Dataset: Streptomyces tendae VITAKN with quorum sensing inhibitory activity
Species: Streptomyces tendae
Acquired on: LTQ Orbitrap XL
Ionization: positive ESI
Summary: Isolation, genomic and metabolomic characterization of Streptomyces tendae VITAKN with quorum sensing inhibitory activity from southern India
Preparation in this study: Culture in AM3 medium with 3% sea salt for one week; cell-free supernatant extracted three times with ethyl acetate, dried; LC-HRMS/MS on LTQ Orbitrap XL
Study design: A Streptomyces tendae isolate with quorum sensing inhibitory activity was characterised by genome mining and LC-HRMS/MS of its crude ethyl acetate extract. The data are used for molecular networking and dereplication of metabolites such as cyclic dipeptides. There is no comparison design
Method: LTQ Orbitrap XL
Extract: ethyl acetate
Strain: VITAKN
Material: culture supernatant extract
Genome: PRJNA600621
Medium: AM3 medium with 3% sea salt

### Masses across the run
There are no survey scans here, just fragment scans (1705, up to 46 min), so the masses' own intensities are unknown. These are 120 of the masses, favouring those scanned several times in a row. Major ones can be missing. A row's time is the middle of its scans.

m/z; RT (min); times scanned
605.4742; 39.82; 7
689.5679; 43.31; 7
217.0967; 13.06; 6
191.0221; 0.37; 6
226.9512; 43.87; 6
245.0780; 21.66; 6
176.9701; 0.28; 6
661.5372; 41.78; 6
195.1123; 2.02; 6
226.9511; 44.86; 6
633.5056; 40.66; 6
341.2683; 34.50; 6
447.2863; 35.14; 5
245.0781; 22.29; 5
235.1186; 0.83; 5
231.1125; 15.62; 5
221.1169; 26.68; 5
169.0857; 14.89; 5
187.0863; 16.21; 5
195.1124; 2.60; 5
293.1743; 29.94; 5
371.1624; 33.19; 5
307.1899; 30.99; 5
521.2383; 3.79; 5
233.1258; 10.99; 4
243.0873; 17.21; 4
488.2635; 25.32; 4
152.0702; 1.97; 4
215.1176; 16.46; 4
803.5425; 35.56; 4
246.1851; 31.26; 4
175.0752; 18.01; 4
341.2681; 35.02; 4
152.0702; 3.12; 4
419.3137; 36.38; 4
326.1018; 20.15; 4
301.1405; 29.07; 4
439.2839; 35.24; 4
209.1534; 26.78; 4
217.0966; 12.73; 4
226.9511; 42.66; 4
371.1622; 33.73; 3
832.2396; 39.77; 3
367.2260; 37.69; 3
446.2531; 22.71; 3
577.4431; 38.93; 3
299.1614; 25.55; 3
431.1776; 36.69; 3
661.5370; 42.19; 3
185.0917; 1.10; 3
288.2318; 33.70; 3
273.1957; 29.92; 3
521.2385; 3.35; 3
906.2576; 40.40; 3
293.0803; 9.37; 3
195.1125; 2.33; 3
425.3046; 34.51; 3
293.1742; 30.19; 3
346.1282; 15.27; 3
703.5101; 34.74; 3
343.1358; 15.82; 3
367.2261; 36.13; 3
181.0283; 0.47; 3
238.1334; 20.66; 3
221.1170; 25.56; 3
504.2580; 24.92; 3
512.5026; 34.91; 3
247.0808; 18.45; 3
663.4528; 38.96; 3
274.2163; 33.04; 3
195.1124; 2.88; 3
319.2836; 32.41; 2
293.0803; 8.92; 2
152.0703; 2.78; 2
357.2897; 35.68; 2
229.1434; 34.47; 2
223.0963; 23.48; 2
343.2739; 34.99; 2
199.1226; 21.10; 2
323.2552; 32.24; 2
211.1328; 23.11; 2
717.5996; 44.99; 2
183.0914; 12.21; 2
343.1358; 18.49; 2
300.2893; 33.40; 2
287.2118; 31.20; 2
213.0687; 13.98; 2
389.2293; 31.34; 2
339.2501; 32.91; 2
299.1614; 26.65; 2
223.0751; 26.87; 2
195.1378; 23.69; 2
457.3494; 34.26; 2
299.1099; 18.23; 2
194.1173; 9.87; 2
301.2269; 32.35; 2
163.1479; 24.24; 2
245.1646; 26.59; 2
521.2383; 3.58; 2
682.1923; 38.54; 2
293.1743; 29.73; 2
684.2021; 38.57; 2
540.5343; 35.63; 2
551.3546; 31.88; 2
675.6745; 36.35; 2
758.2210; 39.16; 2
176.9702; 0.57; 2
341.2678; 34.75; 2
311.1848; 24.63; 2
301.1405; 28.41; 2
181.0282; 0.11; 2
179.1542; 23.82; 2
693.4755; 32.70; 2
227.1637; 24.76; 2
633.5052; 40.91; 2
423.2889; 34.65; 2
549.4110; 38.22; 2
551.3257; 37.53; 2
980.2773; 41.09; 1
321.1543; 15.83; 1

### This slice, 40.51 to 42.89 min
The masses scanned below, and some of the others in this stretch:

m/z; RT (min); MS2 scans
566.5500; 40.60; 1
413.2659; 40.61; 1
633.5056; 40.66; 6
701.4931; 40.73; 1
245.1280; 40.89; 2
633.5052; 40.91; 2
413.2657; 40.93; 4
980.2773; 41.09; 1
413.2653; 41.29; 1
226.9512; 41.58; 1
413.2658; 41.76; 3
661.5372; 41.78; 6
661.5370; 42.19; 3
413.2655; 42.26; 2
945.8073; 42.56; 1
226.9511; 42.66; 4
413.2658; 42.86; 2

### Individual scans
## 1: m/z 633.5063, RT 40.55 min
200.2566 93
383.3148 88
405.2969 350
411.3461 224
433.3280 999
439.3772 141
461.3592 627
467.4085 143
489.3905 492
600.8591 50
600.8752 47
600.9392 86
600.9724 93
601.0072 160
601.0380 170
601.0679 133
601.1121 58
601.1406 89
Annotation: Ion formula probably C37H70NaO6+.
Peaks: 489.3905: C29H54NaO4+; 467.4085: C29H55O4+; 461.3592: C27H50NaO4+; 439.3772: C27H51O4+; 433.3280: C25H46NaO4+; 411.3461: C25H47O4+; 405.2969: C23H42NaO4+; 383.3148: C23H43O4+

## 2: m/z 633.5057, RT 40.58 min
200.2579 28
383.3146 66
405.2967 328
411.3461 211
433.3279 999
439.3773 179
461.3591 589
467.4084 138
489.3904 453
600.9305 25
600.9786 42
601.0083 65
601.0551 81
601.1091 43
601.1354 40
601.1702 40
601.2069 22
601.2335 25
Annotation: Ion formula probably C37H70NaO6+.
Peaks: 489.3904: C29H54NaO4+; 467.4084: C29H55O4+; 461.3591: C27H50NaO4+; 439.3773: C27H51O4+; 433.3279: C25H46NaO4+; 411.3461: C25H47O4+; 405.2967: C23H42NaO4+; 383.3146: C23H43O4+

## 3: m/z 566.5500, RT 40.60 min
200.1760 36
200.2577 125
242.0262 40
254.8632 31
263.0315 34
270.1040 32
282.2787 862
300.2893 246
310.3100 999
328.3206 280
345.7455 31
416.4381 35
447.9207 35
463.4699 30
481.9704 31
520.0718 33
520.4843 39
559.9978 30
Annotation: C36H72NO3+; most likely C36H71NO3 as [M+H]+. No structure assigned. Confidence 0.95. Likely class: Fatty Acyls.
Peaks: 328.3206: C20H42NO2+; 310.3100: C20H40NO+; 300.2893: C18H38NO2+; 282.2787: C18H36NO+
Chance of each structure for C36H71NO3 [M+H]+: N-hexadecanoyl-N-(2-hydroxyethyl)octadecanamide, CCCCCCCCCCCCCCCCCC(=O)N(CCO)C(=O)CCCCCCCCCCCCCCC, p=0.06; CCCCCCCCCCCCCCCCCC(=O)NCCOC(=O)CCCCCCCCCCCCCCC (in silico), p=0.03; CCCCCCCCCCCCCCCCCC(=O)OCCNC(=O)CCCCCCCCCCCCCCC (in silico), p=0.03; other, p=0.88

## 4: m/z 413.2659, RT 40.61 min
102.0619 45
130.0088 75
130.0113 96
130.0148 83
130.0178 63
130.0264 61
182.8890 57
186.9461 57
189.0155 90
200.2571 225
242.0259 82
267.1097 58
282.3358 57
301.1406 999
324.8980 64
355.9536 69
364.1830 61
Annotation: [M+Na]+ of C24H38O4; a weak lead is Diisooctyl phthalate, CC(C)CCCCCOC(=O)c1ccccc1C(=O)OCCCCCC(C)C or something close to it. Confidence 0.63.
Peaks: 301.1406: C16H22NaO4+; 189.0155: C8H6NaO4+

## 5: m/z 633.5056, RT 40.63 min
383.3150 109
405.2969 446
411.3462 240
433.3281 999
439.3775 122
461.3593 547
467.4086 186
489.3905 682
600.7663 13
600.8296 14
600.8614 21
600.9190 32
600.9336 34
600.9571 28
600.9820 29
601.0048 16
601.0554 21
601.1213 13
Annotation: Ion formula probably C37H70NaO6+.
Peaks: 489.3905: C29H54NaO4+; 467.4086: C29H55O4+; 461.3593: C27H50NaO4+; 439.3775: C27H51O4+; 433.3281: C25H46NaO4+; 411.3462: C25H47O4+; 405.2969: C23H42NaO4+; 383.3150: C23H43O4+

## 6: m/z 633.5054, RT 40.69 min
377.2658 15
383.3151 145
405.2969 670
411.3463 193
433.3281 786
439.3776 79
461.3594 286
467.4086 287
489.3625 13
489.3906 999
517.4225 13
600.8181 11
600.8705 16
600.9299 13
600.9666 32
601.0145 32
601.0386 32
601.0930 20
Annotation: Ion formula probably C37H70NaO6+.
Peaks: 489.3906: C29H54NaO4+; 467.4086: C29H55O4+; 461.3594: C27H50NaO4+; 439.3776: C27H51O4+; 433.3281: C25H46NaO4+; 411.3463: C25H47O4+; 405.2969: C23H42NaO4+; 383.3151: C23H43O4+

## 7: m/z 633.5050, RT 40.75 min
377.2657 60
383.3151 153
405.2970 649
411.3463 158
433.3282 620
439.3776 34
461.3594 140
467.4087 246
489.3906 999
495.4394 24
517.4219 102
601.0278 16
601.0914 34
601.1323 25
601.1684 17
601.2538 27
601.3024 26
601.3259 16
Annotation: Ion formula probably C37H70NaO6+.
Peaks: 517.4219: C31H58NaO4+; 489.3906: C29H54NaO4+; 467.4087: C29H55O4+; 461.3594: C27H50NaO4+; 433.3282: C25H46NaO4+; 411.3463: C25H47O4+; 405.2970: C23H42NaO4+; 383.3151: C23H43O4+; 377.2657: C21H38NaO4+

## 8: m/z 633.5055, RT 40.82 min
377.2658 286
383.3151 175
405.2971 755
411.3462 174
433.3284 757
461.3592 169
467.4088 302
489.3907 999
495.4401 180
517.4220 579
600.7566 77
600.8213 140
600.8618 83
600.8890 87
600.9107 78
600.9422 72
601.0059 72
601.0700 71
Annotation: Ion formula probably C37H70NaO6+.
Peaks: 517.4220: C31H58NaO4+; 495.4401: C31H59O4+; 489.3907: C29H54NaO4+; 467.4088: C29H55O4+; 461.3592: C27H50NaO4+; 433.3284: C25H46NaO4+; 411.3462: C25H47O4+; 405.2971: C23H42NaO4+; 383.3151: C23H43O4+; 377.2658: C21H38NaO4+

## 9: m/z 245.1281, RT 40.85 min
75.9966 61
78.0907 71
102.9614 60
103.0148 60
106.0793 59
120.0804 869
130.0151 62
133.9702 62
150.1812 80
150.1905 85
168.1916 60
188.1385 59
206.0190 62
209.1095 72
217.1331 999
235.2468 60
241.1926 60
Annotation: Composition C14H17N2O2+; not identified further. Confidence 0.94.
Peaks: 217.1331: C13H17N2O+ (CO lost); 120.0804: C8H10N+
Chance of each structure for C14H16N2O2 [M+H]+: cyclo(L-Phe-D-Pro), O=C1NC(Cc2ccccc2)C(=O)N2CCCC12, p=0.43; CC1C(=O)N2CCCC2C(=O)N1c1ccccc1, p=0.05; other, p=0.52

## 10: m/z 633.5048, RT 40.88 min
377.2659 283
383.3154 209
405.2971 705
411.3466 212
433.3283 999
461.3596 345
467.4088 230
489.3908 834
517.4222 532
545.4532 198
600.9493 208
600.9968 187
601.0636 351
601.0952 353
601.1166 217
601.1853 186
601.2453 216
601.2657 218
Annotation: Ion formula probably C37H70NaO6+.
Peaks: 517.4222: C31H58NaO4+; 489.3908: C29H54NaO4+; 467.4088: C29H55O4+; 461.3596: C27H50NaO4+; 433.3283: C25H46NaO4+; 411.3466: C25H47O4+; 405.2971: C23H42NaO4+; 383.3154: C23H43O4+; 377.2659: C21H38NaO4+

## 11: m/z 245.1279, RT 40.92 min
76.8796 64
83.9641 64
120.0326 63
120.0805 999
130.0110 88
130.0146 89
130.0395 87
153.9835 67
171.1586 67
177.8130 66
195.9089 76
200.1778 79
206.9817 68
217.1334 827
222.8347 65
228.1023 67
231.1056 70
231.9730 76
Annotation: Composition C14H17N2O2+; not identified further. Confidence 0.94.
Peaks: 228.1023: C14H14NO2+ (NH3 lost); 217.1334: C13H17N2O+ (CO lost); 120.0805: C8H10N+
Chance of each structure for C14H16N2O2 [M+H]+: cyclo(L-Phe-D-Pro), O=C1NC(Cc2ccccc2)C(=O)N2CCCC12, p=0.43; CC1C(=O)N2CCCC2C(=O)N1c1ccccc1, p=0.05; other, p=0.52

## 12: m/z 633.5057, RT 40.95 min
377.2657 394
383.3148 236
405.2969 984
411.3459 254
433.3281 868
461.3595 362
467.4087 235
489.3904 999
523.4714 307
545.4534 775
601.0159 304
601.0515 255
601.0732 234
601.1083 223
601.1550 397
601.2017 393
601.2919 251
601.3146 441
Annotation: Ion formula probably C37H70NaO6+.
Peaks: 523.4714: C33H63O4+; 489.3904: C29H54NaO4+; 467.4087: C29H55O4+; 461.3595: C27H50NaO4+; 433.3281: C25H46NaO4+; 411.3459: C25H47O4+; 405.2969: C23H42NaO4+; 383.3148: C23H43O4+; 377.2657: C21H38NaO4+

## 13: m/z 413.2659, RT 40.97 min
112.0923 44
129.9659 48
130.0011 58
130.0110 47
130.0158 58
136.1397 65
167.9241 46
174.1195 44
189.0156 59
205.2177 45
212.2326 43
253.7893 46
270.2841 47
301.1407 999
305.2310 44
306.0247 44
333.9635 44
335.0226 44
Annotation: [M+Na]+ of C24H38O4; a weak lead is Diisooctyl phthalate, CC(C)CCCCCOC(=O)c1ccccc1C(=O)OCCCCCC(C)C or something close to it. Confidence 0.63. Likely class: Benzene and substituted derivatives.
Peaks: 301.1407: C16H22NaO4+; 189.0156: C8H6NaO4+

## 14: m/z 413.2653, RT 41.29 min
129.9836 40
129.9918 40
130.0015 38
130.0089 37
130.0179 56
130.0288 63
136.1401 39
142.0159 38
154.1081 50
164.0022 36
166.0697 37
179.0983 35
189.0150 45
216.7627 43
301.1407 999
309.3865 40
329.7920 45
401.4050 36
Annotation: [M+Na]+ of C24H38O4; a weak lead is Dioctyl Phthalate, CCCCCCCCOC(=O)c1ccccc1C(=O)OCCCCCCCC or something close to it. Confidence 0.57.
Peaks: 301.1407: C16H22NaO4+; 189.0150: C8H6NaO4+

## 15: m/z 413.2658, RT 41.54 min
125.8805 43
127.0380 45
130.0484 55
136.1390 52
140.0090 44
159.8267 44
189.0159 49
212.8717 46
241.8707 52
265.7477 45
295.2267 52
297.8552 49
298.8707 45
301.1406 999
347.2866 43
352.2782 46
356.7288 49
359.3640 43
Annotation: [M+Na]+ of C24H38O4; a weak lead is Diisooctyl phthalate, CC(C)CCCCCOC(=O)c1ccccc1C(=O)OCCCCCC(C)C or something close to it. Confidence 0.55.
Peaks: 301.1406: C16H22NaO4+; 295.2267: C18H31O3+; 189.0159: C8H6NaO4+; 127.0380: C6H7O3+

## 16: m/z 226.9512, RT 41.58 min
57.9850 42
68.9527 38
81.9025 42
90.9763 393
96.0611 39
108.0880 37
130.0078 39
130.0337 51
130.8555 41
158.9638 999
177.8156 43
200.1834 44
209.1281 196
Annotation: Reads as salt cluster ion. Confidence 0.65.

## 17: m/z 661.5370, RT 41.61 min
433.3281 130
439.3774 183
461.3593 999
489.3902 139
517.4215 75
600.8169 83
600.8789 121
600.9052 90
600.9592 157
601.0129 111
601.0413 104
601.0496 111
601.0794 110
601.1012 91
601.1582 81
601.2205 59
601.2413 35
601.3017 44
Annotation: Ion formula probably C39H74NaO6+. Confidence 0.55.
Peaks: 517.4215: C31H58NaO4+; 489.3902: C29H54NaO4+; 461.3593: C27H50NaO4+; 439.3774: C27H51O4+; 433.3281: C25H46NaO4+

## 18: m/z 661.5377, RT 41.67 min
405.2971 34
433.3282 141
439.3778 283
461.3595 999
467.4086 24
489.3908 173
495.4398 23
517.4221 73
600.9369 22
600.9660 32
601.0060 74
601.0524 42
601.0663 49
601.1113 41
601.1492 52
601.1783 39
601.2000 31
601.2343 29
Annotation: Ion formula probably C39H74NaO6+.
Peaks: 517.4221: C31H58NaO4+; 489.3908: C29H54NaO4+; 461.3595: C27H50NaO4+; 439.3778: C27H51O4+; 433.3282: C25H46NaO4+

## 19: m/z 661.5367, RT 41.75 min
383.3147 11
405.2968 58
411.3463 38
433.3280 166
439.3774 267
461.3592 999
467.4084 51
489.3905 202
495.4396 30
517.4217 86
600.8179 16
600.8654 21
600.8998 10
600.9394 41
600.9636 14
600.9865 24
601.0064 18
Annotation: Ion formula probably C39H74NaO6+.
Peaks: 517.4217: C31H58NaO4+; 489.3905: C29H54NaO4+; 467.4084: C29H55O4+; 461.3592: C27H50NaO4+; 439.3774: C27H51O4+; 433.3280: C25H46NaO4+; 405.2968: C23H42NaO4+

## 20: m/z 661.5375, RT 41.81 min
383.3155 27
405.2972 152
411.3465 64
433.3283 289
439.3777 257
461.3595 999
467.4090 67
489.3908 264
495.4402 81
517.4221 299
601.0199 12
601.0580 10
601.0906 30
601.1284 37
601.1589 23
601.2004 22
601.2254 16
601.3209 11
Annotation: Ion formula probably C39H74NaO6+.
Peaks: 517.4221: C31H58NaO4+; 495.4402: C31H59O4+; 489.3908: C29H54NaO4+; 467.4090: C29H55O4+; 461.3595: C27H50NaO4+; 439.3777: C27H51O4+; 433.3283: C25H46NaO4+; 411.3465: C25H47O4+; 405.2972: C23H42NaO4+

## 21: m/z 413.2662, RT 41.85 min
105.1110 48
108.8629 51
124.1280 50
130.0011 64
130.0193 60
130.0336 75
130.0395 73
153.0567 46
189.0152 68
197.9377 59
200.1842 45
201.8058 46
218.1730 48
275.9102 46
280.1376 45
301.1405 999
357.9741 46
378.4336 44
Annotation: Ion formula probably C24H38NaO4+. Confidence 0.69. Likely class: Benzene and substituted derivatives.
Peaks: 301.1405: C16H22NaO4+; 189.0152: C8H6NaO4+

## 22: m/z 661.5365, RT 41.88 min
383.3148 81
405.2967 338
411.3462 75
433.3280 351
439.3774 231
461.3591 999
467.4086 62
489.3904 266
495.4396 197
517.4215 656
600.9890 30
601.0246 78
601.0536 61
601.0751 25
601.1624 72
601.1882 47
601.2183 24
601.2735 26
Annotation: Ion formula probably C39H74NaO6+.
Peaks: 517.4215: C31H58NaO4+; 489.3904: C29H54NaO4+; 467.4086: C29H55O4+; 461.3591: C27H50NaO4+; 439.3774: C27H51O4+; 433.3280: C25H46NaO4+; 411.3462: C25H47O4+; 405.2967: C23H42NaO4+; 383.3148: C23H43O4+

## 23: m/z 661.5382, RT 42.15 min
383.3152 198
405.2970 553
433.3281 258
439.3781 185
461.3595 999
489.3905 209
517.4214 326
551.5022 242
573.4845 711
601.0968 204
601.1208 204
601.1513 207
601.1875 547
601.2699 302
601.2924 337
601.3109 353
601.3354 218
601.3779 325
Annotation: Ion formula probably C39H74NaO6+. Confidence 0.55.
Peaks: 517.4214: C31H58NaO4+; 489.3905: C29H54NaO4+; 461.3595: C27H50NaO4+; 439.3781: C27H51O4+; 433.3281: C25H46NaO4+; 405.2970: C23H42NaO4+; 383.3152: C23H43O4+

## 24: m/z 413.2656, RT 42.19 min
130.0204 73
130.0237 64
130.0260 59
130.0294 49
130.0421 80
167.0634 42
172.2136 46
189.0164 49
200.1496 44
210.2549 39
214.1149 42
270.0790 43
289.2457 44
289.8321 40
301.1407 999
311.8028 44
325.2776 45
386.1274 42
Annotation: [M+Na]+ of C24H38O4; a weak lead is Diisooctyl phthalate, CC(C)CCCCCOC(=O)c1ccccc1C(=O)OCCCCCC(C)C or something close to it. Confidence 0.63. Likely class: Benzene and substituted derivatives.
Peaks: 301.1407: C16H22NaO4+; 189.0164: C8H6NaO4+

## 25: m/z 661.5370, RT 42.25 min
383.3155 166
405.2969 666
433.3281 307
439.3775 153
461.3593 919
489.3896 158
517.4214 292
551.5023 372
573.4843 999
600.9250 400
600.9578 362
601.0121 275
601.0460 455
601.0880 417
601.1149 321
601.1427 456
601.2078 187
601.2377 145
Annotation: Ion formula probably C39H74NaO6+. Confidence 0.55.
Peaks: 517.4214: C31H58NaO4+; 489.3896: C29H54NaO4+; 461.3593: C27H50NaO4+; 439.3775: C27H51O4+; 433.3281: C25H46NaO4+; 405.2969: C23H42NaO4+; 383.3155: C23H43O4+

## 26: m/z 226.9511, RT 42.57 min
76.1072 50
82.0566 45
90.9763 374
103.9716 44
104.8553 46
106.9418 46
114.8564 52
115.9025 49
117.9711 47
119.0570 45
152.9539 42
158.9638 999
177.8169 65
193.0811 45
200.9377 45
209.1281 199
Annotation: Reads as salt cluster ion. Confidence 0.65.

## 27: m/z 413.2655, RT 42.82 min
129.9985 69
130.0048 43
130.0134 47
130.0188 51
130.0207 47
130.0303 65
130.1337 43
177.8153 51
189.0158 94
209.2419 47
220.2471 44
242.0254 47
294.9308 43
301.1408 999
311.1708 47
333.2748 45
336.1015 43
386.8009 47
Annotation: [M+Na]+ of C24H38O4; a weak lead is Diisooctyl phthalate, CC(C)CCCCCOC(=O)c1ccccc1C(=O)OCCCCCC(C)C or something close to it. Confidence 0.55.
Peaks: 301.1408: C16H22NaO4+; 189.0158: C8H6NaO4+

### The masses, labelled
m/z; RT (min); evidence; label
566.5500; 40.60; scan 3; probably C36H71NO3 [M+H]+
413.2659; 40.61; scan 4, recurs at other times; tentatively Diisooctyl phthalate or an isomer, C24H38O4 [M+Na]+, usually a lab contaminant (perhaps background, or a peak's tail)
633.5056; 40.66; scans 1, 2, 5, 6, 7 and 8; tentatively C37H70NaO6+
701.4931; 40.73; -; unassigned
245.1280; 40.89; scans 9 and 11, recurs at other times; C14H17N2O2+ (perhaps background, or a peak's tail)
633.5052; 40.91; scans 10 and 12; tentatively C37H70NaO6+
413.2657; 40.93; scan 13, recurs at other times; tentatively Diisooctyl phthalate or an isomer, C24H38O4 [M+Na]+, usually a lab contaminant (perhaps background, or a peak's tail)
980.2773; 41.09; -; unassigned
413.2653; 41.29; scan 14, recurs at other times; tentatively Dioctyl Phthalate or an isomer, C24H38O4 [M+Na]+, usually a lab contaminant (perhaps background, or a peak's tail)
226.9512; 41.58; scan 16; probably a salt cluster ion
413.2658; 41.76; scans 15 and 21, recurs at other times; tentatively Diisooctyl phthalate or an isomer, C24H38O4 [M+Na]+, usually a lab contaminant (perhaps background, or a peak's tail)
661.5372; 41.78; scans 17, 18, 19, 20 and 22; tentatively C39H74NaO6+
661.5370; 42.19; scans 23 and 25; tentatively C39H74NaO6+
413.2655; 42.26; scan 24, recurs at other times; tentatively Diisooctyl phthalate or an isomer, C24H38O4 [M+Na]+, usually a lab contaminant (perhaps background, or a peak's tail)
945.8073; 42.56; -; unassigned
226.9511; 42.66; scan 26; probably a salt cluster ion
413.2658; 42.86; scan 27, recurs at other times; tentatively Diisooctyl phthalate or an isomer, C24H38O4 [M+Na]+, usually a lab contaminant (perhaps background, or a peak's tail)